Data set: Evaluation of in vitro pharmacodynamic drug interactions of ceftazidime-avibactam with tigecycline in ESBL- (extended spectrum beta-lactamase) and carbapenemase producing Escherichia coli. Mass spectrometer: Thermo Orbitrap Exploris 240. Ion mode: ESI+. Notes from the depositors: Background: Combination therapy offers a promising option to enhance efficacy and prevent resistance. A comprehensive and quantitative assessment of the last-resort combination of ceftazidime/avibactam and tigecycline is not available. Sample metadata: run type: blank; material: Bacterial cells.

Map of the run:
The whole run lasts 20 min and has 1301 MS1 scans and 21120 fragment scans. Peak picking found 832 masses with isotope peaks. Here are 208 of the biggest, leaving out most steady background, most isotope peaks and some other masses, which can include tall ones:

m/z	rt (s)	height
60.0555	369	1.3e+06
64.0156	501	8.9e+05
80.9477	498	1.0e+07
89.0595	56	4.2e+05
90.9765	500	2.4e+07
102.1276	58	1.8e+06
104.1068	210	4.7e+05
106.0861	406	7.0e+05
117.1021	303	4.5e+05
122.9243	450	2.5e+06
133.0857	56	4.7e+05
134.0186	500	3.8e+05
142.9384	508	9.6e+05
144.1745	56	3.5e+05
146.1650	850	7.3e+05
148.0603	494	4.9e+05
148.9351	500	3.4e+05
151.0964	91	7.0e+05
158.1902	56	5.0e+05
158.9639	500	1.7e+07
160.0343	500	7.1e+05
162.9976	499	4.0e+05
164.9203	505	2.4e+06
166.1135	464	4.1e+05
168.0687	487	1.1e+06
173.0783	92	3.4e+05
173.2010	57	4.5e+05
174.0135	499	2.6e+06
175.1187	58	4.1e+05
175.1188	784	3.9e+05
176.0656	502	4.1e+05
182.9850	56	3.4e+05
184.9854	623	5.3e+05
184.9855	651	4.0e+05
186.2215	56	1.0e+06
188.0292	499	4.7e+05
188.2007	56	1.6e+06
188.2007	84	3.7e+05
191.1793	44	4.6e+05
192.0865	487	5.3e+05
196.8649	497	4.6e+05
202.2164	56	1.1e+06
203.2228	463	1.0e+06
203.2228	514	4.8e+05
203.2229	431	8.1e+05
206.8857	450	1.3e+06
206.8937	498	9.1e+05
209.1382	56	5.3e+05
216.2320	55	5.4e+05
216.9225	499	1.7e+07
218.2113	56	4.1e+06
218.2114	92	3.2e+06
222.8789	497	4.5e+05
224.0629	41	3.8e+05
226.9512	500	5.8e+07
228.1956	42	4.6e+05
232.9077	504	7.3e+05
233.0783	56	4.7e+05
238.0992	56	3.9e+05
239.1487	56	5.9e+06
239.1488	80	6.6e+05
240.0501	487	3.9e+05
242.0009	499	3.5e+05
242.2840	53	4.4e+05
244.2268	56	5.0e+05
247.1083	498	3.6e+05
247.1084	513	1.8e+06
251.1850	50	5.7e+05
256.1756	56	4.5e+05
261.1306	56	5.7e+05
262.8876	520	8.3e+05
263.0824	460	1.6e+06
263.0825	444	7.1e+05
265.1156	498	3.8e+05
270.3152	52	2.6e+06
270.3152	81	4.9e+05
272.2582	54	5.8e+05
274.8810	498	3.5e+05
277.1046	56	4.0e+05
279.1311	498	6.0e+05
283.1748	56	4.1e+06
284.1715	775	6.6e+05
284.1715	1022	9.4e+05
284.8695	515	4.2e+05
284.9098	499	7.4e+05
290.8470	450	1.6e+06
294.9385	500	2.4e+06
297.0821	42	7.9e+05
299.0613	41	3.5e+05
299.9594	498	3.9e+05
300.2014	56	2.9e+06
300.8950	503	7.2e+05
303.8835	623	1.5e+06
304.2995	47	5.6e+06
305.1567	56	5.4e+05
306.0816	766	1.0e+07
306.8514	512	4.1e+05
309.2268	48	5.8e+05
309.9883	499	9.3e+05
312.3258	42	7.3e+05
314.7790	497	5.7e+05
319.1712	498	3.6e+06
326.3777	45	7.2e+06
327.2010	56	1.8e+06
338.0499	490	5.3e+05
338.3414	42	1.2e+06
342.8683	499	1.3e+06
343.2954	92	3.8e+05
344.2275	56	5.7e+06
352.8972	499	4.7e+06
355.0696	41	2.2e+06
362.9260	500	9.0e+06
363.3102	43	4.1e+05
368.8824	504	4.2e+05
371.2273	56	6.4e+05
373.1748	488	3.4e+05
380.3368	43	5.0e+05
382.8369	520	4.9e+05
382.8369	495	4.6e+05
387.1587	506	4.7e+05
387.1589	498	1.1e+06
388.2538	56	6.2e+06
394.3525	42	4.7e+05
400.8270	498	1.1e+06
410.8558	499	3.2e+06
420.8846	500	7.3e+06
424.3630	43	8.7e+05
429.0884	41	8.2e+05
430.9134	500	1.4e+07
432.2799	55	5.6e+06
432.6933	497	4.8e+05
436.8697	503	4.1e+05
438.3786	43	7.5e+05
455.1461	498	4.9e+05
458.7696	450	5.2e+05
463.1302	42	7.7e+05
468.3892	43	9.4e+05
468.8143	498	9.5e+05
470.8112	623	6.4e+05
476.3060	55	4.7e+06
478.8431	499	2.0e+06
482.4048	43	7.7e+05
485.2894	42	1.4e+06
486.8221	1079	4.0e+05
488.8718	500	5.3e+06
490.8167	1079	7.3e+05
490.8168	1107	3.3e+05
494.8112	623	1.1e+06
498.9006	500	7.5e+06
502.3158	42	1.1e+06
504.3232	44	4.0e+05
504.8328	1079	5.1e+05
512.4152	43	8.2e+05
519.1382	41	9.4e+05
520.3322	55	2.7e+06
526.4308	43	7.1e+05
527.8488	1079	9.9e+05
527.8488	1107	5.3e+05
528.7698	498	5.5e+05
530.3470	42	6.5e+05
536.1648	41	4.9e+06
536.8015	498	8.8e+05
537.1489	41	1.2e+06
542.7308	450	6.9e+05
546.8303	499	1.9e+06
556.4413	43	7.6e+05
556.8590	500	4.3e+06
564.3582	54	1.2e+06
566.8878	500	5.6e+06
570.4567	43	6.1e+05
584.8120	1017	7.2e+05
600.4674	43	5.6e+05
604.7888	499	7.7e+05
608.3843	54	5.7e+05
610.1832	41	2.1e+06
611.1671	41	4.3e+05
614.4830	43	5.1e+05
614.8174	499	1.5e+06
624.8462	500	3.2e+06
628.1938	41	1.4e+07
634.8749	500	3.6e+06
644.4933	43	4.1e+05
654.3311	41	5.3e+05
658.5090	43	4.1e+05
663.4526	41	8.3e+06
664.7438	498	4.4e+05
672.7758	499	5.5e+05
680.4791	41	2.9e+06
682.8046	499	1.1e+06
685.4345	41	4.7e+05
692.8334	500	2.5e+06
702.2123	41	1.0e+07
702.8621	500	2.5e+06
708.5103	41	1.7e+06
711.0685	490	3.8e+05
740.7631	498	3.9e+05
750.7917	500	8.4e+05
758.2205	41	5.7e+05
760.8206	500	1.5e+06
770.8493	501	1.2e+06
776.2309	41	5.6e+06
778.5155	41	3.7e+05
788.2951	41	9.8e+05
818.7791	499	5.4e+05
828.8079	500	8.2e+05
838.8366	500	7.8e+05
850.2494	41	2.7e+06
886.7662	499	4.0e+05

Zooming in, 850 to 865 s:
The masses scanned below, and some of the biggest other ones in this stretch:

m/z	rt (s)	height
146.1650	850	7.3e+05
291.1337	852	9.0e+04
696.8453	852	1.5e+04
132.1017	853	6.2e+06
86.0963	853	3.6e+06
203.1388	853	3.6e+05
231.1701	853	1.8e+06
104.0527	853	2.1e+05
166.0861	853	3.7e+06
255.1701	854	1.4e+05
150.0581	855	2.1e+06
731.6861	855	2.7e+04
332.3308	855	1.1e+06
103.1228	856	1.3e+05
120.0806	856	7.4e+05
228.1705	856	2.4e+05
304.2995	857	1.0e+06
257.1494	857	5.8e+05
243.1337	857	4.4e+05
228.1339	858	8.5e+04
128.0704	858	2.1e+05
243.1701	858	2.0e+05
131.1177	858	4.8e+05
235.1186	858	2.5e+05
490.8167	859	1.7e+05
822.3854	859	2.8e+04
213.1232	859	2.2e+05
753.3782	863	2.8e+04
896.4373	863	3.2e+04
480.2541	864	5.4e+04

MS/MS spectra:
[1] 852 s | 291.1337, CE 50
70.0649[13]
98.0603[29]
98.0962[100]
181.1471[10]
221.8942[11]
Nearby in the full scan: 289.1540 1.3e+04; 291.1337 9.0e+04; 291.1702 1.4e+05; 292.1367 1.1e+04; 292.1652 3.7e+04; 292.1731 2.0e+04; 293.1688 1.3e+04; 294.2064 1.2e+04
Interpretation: C15H19N2O4+; most likely C15H18N2O4 as [M+H]+. No structure assigned. The spectrum may be mixed.
Annotated peaks: 70.0649 C4H8N+ | 98.0603 C5H8NO+ (C10H11NO3 lost) | 98.0962 C6H12N+ (C9H7NO4 lost)

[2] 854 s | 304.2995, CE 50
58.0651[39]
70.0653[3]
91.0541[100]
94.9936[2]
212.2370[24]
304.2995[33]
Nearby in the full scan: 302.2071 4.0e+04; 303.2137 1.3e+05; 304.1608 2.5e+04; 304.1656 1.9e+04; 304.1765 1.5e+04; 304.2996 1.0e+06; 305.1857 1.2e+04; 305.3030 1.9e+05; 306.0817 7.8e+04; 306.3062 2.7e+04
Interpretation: Composition C21H38N+; not identified further.
Annotated peaks: 58.0651 C3H8N+ | 91.0541 C7H7+ | 212.2370 C14H30N+ (C7H8 lost) | 304.2995 C21H38N+ precursor

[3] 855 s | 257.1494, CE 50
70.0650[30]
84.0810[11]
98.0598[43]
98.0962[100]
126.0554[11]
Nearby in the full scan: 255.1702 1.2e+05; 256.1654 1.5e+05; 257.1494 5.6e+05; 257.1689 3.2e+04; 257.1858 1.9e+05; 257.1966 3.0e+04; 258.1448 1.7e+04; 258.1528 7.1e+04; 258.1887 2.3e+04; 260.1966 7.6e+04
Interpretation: C12H21N2O4+; most likely C12H20N2O4 as [M+H]+. No structure assigned. Likely class: Carboxylic acids and derivatives.
Annotated peaks: 70.0650 C4H8N+ (C8H13NO4 lost) | 84.0810 C5H10N+ (C7H11NO4 lost) | 98.0598 C5H8NO+ (C7H13NO3 lost) | 98.0962 C6H12N+ (C6H9NO4 lost) | 126.0554 C6H8NO2+ (C6H13NO2 lost)
Possible structures for C12H20N2O4 [M+H]+ (probability): CCC(C)C(NC(=O)CN1CCCC1=O)C(=O)O (10%) | CC(C)CC(NC(=O)C1CCCN1C=O)C(=O)O (in silico) (6%) | CCC(C)C(NC(=O)C1CCCN1C=O)C(=O)O (in silico) (5%) | CC(C)CC(NC(=O)CN1CCCC1=O)C(=O)O (3%) | something else (76%)

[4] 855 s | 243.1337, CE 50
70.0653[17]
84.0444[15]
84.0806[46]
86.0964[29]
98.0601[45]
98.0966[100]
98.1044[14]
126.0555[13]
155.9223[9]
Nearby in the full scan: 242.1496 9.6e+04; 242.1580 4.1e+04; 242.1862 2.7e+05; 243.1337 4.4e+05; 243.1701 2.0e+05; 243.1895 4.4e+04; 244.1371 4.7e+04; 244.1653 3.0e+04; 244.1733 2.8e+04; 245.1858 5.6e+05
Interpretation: Composition C11H19N2O4+; not identified further.
Annotated peaks: 70.0653 C4H8N+ (C7H11NO4 lost) | 84.0444 C4H6NO+ (C7H13NO3 lost) | 84.0806 C5H10N+ (C6H9NO4 lost) | 86.0964 C5H12N+ (C6H7NO4 lost) | 98.0601 C5H8NO+ (C6H11NO3 lost) | 98.0966 C6H12N+ (C5H7NO4 lost) | 126.0555 C6H8NO2+ (C5H11NO2 lost)

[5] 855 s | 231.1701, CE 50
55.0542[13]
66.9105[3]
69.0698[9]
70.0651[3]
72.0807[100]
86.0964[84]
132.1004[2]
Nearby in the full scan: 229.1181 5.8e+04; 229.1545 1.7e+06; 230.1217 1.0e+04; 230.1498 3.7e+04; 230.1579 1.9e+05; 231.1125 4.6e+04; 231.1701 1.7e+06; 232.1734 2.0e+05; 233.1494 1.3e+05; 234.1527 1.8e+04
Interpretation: Putatively ValylIsoleucine (C11H22N2O3, [M+H]+): CCC(C)C(NC(=O)C(N)C(C)C)C(=O)O Regioisomers cannot be ruled out by MS2.
Annotated peaks: 55.0542 C4H7+ (C7H16N2O3 lost) | 70.0651 C4H8N+ (C7H15NO3 lost) | 72.0807 C4H10N+ (C7H13NO3 lost) | 86.0964 C5H12N+ (C6H11NO3 lost)

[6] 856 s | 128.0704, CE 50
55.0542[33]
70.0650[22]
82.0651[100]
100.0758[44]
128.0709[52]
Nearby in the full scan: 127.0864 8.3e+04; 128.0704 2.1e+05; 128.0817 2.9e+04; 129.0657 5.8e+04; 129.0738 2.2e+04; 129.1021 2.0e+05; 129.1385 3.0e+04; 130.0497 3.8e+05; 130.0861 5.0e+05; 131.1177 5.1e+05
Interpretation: Composition C6H10NO2+; not identified further.
Annotated peaks: 55.0542 C4H7+ (C2H3NO2 lost) | 70.0650 C4H8N+ (C2H2O2 lost) | 82.0651 C5H8N+ (CH2O2 lost) | 100.0758 C5H10NO+ (CO lost) | 128.0709 C6H10NO2+ precursor
Possible structures (probability): O=C(O)C1=NCCCC1 as [M+H]+ (31%) | Isoguvacine, O=C(O)C1=CCNCC1 as [M+H]+ (7%) | O=C(O)C1CCC(O)CN1 as [M+H-H2O]+ (4%) | 4-Methylene-proline, C=C1CNC(C(=O)O)C1 as [M+H]+ (4%) | something else (54%)

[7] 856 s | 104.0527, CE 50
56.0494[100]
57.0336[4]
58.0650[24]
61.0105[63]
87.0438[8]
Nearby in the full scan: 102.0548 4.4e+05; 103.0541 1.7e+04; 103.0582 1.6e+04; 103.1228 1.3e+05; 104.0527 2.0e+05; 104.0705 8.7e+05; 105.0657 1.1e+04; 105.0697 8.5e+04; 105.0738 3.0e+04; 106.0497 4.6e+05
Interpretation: C4H10NS+; most likely C4H9NS as [M+H]+. No structure assigned.
Annotated peaks: 56.0494 C3H6N+ (CH4S lost) | 58.0650 C3H8N+ (CH2S lost) | 61.0105 C2H5S+ (C2H5N lost)
Possible structures for C4H9NS [M+H]+ (probability): CSCCC=N (in silico) (17%) | 1-(methylsulfanylmethyl)aziridine, CSCN1CC1 (10%) | N-(methylsulfanylmethyl)ethenamine, C=CNCSC (5%) | something else (68%)

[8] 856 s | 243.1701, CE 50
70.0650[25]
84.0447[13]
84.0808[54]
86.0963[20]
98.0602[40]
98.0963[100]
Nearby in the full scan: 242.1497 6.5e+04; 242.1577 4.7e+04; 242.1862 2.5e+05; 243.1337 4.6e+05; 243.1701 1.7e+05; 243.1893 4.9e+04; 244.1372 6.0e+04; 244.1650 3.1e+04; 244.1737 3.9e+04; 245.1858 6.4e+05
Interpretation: Composition C12H23N2O3+; not identified further.
Annotated peaks: 70.0650 C4H8N+ (C8H15NO3 lost) | 84.0447 C4H6NO+ (C8H17NO2 lost) | 84.0808 C5H10N+ (C7H13NO3 lost) | 86.0963 C5H12N+ (C7H11NO3 lost) | 98.0602 C5H8NO+ (C7H15NO2 lost) | 98.0963 C6H12N+ (C6H11NO3 lost)

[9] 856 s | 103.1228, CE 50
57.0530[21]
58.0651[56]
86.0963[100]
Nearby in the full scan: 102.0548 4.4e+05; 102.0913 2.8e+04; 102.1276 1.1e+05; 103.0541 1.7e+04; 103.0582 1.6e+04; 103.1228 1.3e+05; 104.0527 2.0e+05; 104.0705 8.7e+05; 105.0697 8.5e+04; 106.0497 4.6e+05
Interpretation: C5H15N2+; most likely C5H14N2 as [M+H]+. No structure assigned.
Annotated peaks: 58.0651 C3H8N+ (C2H7N lost) | 86.0963 C5H12N+ (NH3 lost)
Possible structures for C5H14N2 [M+H]+ (probability): Dimethylaminopropylamine, CN(C)CCCN (12%) | Cadaverine, NCCCCCN (5%) | N'-ethylpropane-1,3-diamine, CCNCCCN (4%) | something else (79%)

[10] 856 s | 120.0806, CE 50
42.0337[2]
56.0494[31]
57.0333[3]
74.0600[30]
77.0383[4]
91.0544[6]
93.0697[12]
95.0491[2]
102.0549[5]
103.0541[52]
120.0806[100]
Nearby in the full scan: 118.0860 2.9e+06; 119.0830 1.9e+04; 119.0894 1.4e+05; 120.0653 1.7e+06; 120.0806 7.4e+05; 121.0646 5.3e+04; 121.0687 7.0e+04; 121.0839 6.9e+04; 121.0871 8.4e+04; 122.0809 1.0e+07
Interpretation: Composition C8H10N+; not identified further. May be an in-source fragment.
Annotated peaks: 56.0494 C3H6N+ (C5H4 lost) | 77.0383 C6H5+ (C2H5N lost) | 91.0544 C7H7+ (CH3N lost) | 93.0697 C7H9+ (HCN lost) | 103.0541 C8H7+ (NH3 lost) | 120.0806 C8H10N+ precursor

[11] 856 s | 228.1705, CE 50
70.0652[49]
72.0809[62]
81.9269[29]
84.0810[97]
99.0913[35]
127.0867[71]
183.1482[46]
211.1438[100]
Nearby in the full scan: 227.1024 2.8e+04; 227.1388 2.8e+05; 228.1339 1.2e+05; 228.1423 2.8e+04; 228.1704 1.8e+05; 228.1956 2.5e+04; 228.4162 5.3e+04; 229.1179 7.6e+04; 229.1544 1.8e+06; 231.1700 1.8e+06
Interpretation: Composition C11H22N3O2+; not identified further.
Annotated peaks: 70.0652 C4H8N+ (C7H14N2O2 lost) | 72.0809 C4H10N+ (C7H12N2O2 lost) | 84.0810 C5H10N+ (C6H12N2O2 lost) | 99.0913 C5H11N2+ (C6H11NO2 lost) | 127.0867 C6H11N2O+ (C5H11NO lost) | 183.1482 C10H19N2O+ (CH3NO lost) | 211.1438 C11H19N2O2+ (NH3 lost)

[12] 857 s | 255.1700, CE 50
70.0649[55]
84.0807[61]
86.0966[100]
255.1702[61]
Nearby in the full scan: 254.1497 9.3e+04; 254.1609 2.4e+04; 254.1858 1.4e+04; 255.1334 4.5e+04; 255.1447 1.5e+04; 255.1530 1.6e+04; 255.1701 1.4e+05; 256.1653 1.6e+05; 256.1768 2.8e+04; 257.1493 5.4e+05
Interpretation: Composition C13H23N2O3+; not identified further.
Annotated peaks: 70.0649 C4H8N+ (C9H15NO3 lost) | 84.0807 C5H10N+ (C8H13NO3 lost) | 86.0966 C5H12N+ (C8H11NO3 lost) | 255.1702 C13H23N2O3+ precursor

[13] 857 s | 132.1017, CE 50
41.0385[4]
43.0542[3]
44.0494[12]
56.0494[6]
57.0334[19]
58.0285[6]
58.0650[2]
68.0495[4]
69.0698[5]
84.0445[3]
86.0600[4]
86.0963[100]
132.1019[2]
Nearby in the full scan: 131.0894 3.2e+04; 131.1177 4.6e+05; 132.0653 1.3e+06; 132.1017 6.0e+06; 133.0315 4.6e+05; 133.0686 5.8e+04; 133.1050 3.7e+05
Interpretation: C6H13NO2, [M+H]+: Leucine or an isomer (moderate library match). CC(C)CC(N)C(=O)O The spectrum does not separate it from Norleucine (CCCCC(N)C(=O)O).
Annotated peaks: 41.0385 C3H5+ (C3H9NO2 lost) | 43.0542 C3H7+ (C3H7NO2 lost) | 44.0494 C2H6N+ (C4H8O2 lost) | 69.0698 C5H9+ (CH5NO2 lost) | 86.0963 C5H12N+ (CH2O2 lost) | 132.1019 C6H14NO2+ precursor

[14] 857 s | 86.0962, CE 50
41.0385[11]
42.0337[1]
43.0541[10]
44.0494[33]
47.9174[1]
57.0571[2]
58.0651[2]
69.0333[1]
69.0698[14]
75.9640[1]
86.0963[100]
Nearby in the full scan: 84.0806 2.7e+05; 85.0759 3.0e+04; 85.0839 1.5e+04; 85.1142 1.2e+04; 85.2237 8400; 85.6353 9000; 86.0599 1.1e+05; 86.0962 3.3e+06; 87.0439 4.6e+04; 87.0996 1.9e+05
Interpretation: Composition C5H12N+; not identified further. May be an in-source fragment.
Annotated peaks: 41.0385 C3H5+ (C2H7N lost) | 43.0541 C3H7+ (C2H5N lost) | 44.0494 C2H6N+ (C3H6 lost) | 58.0651 C3H8N+ (C2H4 lost) | 69.0698 C5H9+ (NH3 lost) | 86.0963 C5H12N+ precursor

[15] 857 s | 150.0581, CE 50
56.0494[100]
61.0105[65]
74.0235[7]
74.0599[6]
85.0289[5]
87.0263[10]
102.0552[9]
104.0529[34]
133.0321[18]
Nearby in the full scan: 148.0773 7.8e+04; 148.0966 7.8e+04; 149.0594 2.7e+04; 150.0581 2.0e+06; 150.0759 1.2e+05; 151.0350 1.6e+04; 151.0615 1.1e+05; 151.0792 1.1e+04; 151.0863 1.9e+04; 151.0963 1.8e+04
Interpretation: Methionine, C5H11NO2S, [M+H]+, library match (level 2). SMILES CSCCC(N)C(=O)O A positional isomer or stereoisomer could give the same spectrum.
Annotated peaks: 56.0494 C3H6N+ (C2H6O2S lost) | 61.0105 C2H5S+ (C3H7NO2 lost) | 74.0235 C2H4NO2+ (C3H8S lost) | 74.0599 C3H8NO+ (C2H4OS lost) | 85.0289 C4H5O2+ | 87.0263 C4H7S+ (CH5NO2 lost) | 102.0552 C4H8NO2+ (CH4S lost) | 104.0529 C4H10NS+ (CH2O2 lost) | 133.0321 C5H9O2S+ (NH3 lost)

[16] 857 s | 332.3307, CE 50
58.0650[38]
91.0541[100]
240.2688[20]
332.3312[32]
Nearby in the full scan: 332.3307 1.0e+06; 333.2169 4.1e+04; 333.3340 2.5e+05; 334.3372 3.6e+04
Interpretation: [M]+ of C23H42N: Benzyl-dimethyl-tetradecylammonium, CCCCCCCCCCCCCC[N+](C)(C)Cc1ccccc1, or an isomer much like it. Likely class: Benzene and substituted derivatives.
Annotated peaks: 58.0650 C3H8N+ | 91.0541 C7H7+ | 240.2688 C16H34N+ (C7H8 lost) | 332.3312 C23H42N+ precursor

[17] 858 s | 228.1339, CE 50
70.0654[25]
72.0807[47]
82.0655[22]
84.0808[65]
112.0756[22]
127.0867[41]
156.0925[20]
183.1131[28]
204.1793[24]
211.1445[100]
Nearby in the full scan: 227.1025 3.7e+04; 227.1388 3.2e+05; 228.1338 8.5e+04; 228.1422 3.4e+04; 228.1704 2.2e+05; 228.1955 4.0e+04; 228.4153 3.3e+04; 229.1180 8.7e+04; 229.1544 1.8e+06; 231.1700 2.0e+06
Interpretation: Composition C10H18N3O3+; not identified further. Another ion of the same compound would help confirm this. The spectrum may be mixed.
Annotated peaks: 70.0654 C4H8N+ (C6H10N2O3 lost) | 72.0807 C4H10N+ (C6H8N2O3 lost) | 82.0655 C5H8N+ (C5H10N2O3 lost) | 84.0808 C5H10N+ (C5H8N2O3 lost) | 112.0756 C6H10NO+ (C4H8N2O2 lost) | 127.0867 C6H11N2O+ (C4H7NO2 lost) | 183.1131 C9H15N2O2+ (CH3NO lost)

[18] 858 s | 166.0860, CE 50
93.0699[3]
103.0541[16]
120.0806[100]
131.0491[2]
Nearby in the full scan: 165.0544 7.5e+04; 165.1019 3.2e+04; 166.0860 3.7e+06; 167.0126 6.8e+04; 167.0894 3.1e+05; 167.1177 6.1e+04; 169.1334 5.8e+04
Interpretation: Neutral formula C9H11NO2 ([M+H]+); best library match Phenylalanine, SMILES NC(Cc1ccccc1)C(=O)O.
Annotated peaks: 93.0699 C7H9+ (C2H3NO2 lost) | 103.0541 C8H7+ (CH5NO2 lost) | 120.0806 C8H10N+ (CH2O2 lost) | 131.0491 C9H7O+ (H2O + NH3 lost)

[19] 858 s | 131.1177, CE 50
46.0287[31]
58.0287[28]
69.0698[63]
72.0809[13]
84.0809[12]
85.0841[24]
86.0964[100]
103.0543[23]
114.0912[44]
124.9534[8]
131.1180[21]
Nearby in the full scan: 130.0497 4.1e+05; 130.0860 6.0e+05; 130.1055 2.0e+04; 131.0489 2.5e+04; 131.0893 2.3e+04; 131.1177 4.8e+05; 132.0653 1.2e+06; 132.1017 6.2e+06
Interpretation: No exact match. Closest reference: C3 1 N-Acyl Cadaverine, C=CC(=O)NCCCCCN ([M+H]+ 157.1335), shifted by -26.0157 (-C2H2). Ion C6H15N2O+, neutral C6H14N2O. The scaffold is a hypothesis.
Annotated peaks: 46.0287 CH4NO+ (C5H11N lost) | 58.0287 C2H4NO+ (C4H11N lost) | 69.0698 C5H9+ (CH6N2O lost) | 72.0809 C4H10N+ (C2H5NO lost) | 84.0809 C5H10N+ (CH5NO lost) | 86.0964 C5H12N+ (CH3NO lost) | 114.0912 C6H12NO+ (NH3 lost) | 131.1180 C6H15N2O+ precursor

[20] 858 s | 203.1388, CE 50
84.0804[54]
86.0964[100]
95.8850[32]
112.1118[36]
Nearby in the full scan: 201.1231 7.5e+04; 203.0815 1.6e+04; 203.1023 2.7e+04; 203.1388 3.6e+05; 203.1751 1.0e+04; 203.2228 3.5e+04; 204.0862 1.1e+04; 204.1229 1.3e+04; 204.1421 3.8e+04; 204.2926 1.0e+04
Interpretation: Composition C9H19N2O3+; not identified further.
Annotated peaks: 84.0804 C5H10N+ (C4H9NO3 lost) | 86.0964 C5H12N+ (C4H7NO3 lost) | 112.1118 C7H14N+ (C2H5NO3 lost)

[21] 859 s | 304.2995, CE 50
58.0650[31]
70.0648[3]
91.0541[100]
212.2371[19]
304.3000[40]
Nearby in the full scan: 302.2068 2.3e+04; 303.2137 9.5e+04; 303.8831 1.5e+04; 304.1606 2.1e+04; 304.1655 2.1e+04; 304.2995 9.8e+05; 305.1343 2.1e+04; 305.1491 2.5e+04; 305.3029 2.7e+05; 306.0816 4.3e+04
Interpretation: Composition C21H38N+; not identified further.
Annotated peaks: 58.0650 C3H8N+ | 91.0541 C7H7+ | 212.2371 C14H30N+ (C7H8 lost) | 304.3000 C21H38N+ precursor

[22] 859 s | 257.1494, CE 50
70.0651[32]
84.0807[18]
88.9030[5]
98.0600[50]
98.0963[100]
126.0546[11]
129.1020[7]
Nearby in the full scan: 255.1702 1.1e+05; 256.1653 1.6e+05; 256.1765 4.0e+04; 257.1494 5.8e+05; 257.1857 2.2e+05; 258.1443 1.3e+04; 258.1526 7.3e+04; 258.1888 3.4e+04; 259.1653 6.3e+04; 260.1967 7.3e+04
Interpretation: C12H21N2O4+; most likely C12H20N2O4 as [M+H]+. No structure assigned. Likely class: Carboxylic acids and derivatives.
Annotated peaks: 70.0651 C4H8N+ (C8H13NO4 lost) | 84.0807 C5H10N+ (C7H11NO4 lost) | 98.0600 C5H8NO+ (C7H13NO3 lost) | 98.0963 C6H12N+ (C6H9NO4 lost) | 126.0546 C6H8NO2+ (C6H13NO2 lost) | 129.1020 C6H13N2O+ (C6H8O3 lost)
Possible structures for C12H20N2O4 [M+H]+ (probability): CCC(C)C(NC(=O)CN1CCCC1=O)C(=O)O (10%) | CC(C)CC(NC(=O)C1CCCN1C=O)C(=O)O (in silico) (6%) | CCC(C)C(NC(=O)C1CCCN1C=O)C(=O)O (in silico) (5%) | CC(C)CC(NC(=O)CN1CCCC1=O)C(=O)O (3%) | something else (76%)

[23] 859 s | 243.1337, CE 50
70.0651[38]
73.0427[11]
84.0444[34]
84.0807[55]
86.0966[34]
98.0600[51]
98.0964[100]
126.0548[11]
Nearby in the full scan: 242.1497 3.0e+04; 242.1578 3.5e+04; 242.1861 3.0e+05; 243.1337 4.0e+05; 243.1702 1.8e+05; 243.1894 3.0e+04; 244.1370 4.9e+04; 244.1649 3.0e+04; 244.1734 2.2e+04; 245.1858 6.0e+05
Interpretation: Composition C11H19N2O4+; not identified further.
Annotated peaks: 70.0651 C4H8N+ (C7H11NO4 lost) | 84.0444 C4H6NO+ (C7H13NO3 lost) | 84.0807 C5H10N+ (C6H9NO4 lost) | 86.0966 C5H12N+ (C6H7NO4 lost) | 98.0600 C5H8NO+ (C6H11NO3 lost) | 98.0964 C6H12N+ (C5H7NO4 lost) | 126.0548 C6H8NO2+ (C5H11NO2 lost)

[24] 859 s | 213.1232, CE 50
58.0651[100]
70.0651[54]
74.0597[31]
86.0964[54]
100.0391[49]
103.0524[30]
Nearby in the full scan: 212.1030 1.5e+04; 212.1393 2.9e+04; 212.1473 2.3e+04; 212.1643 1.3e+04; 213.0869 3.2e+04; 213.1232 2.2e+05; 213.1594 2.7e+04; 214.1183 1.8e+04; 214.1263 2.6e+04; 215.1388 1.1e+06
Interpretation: Tentative composition C10H17N2O3+.
Annotated peaks: 58.0651 C3H8N+ (C7H9NO3 lost) | 70.0651 C4H8N+ (C6H9NO3 lost) | 74.0597 C3H8NO+ (C7H9NO2 lost) | 86.0964 C5H12N+ (C5H5NO3 lost) | 100.0391 C4H6NO2+ (C6H11NO lost)

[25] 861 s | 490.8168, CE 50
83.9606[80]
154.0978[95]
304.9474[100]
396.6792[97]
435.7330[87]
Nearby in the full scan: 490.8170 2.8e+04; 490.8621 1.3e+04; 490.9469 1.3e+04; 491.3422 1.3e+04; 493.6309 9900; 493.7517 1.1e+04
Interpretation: Reads as inorganic or metal-containing ion.

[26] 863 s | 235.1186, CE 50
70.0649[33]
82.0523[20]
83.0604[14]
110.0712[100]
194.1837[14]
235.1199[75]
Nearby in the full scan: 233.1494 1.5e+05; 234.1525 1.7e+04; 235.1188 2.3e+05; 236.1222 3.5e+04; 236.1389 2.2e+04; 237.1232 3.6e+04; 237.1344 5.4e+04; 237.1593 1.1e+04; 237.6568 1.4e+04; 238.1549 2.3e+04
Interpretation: [M+H]+ of C11H14N4O2; best candidate, uncertain: Cyclo(his-pro), O=C1C(Cc2cnc[nH]2)N=C(O)C2CCCN12.
Annotated peaks: 70.0649 C4H8N+ (C7H7N3O2 lost) | 83.0604 C4H7N2+ (C7H8N2O2 lost) | 110.0712 C5H8N3+ (C6H7NO2 lost) | 235.1199 C11H15N4O2+ precursor
Possible structures for C11H14N4O2 [M+H]+ (probability): Cyclo(his-pro), O=C1C(Cc2cnc[nH]2)N=C(O)C2CCCN12 (65%) | something else (35%)

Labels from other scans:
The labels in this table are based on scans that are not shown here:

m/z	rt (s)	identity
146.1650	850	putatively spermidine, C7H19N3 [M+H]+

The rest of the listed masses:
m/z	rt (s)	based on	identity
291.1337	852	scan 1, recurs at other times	probably C15H18N2O4 [M+H]+ (the spectrum may be mixed) (perhaps background, or a peak's tail)
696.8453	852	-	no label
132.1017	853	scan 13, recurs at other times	tentatively Leucine or an isomer, C6H13NO2 [M+H]+ (perhaps background, or a peak's tail)
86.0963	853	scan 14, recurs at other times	C5H12N+ (perhaps background, or a peak's tail)
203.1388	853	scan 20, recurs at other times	C9H19N2O3+ (perhaps background, or a peak's tail)
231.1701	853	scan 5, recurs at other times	putatively ValylIsoleucine or an isomer, C11H22N2O3 [M+H]+ (perhaps background, or a peak's tail)
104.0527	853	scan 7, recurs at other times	probably C4H9NS [M+H]+ (perhaps background, or a peak's tail)
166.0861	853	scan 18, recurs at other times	putatively Phenylalanine, C9H11NO2 [M+H]+ (perhaps background, or a peak's tail)
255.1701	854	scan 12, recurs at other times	C13H23N2O3+ (perhaps background, or a peak's tail)
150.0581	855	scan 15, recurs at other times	putatively Methionine, C5H11NO2S [M+H]+ (perhaps background, or a peak's tail)
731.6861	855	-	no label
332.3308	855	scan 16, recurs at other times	Benzyl-dimethyl-tetradecylammonium or an isomer, C23H42N [M]+, usually a lab contaminant (perhaps background, or a peak's tail)
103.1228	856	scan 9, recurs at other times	probably C5H14N2 [M+H]+ (perhaps background, or a peak's tail)
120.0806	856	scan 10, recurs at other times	C8H10N+ (perhaps background, or a peak's tail)
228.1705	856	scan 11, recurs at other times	C11H22N3O2+ (perhaps background, or a peak's tail)
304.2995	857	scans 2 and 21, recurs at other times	C21H38N+ (perhaps background, or a peak's tail)
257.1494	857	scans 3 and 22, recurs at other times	probably C12H20N2O4 [M+H]+ (perhaps background, or a peak's tail)
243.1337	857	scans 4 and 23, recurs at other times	C11H19N2O4+ (perhaps background, or a peak's tail)
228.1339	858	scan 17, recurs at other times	probably C10H18N3O3+ (the spectrum may be mixed) (perhaps background, or a peak's tail)
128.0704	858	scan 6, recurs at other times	C6H10NO2+ (perhaps background, or a peak's tail)
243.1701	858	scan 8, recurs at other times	C12H23N2O3+ (perhaps background, or a peak's tail)
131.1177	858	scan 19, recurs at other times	probably C6H14N2O [M+H]+ (perhaps background, or a peak's tail)
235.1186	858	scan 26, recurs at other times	tentatively Cyclo(his-pro), C11H14N4O2 [M+H]+ (perhaps background, or a peak's tail)
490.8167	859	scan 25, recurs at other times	probably an inorganic or metal-containing ion (perhaps background, or a peak's tail)
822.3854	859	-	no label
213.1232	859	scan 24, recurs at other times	tentatively C10H17N2O3+ (perhaps background, or a peak's tail)
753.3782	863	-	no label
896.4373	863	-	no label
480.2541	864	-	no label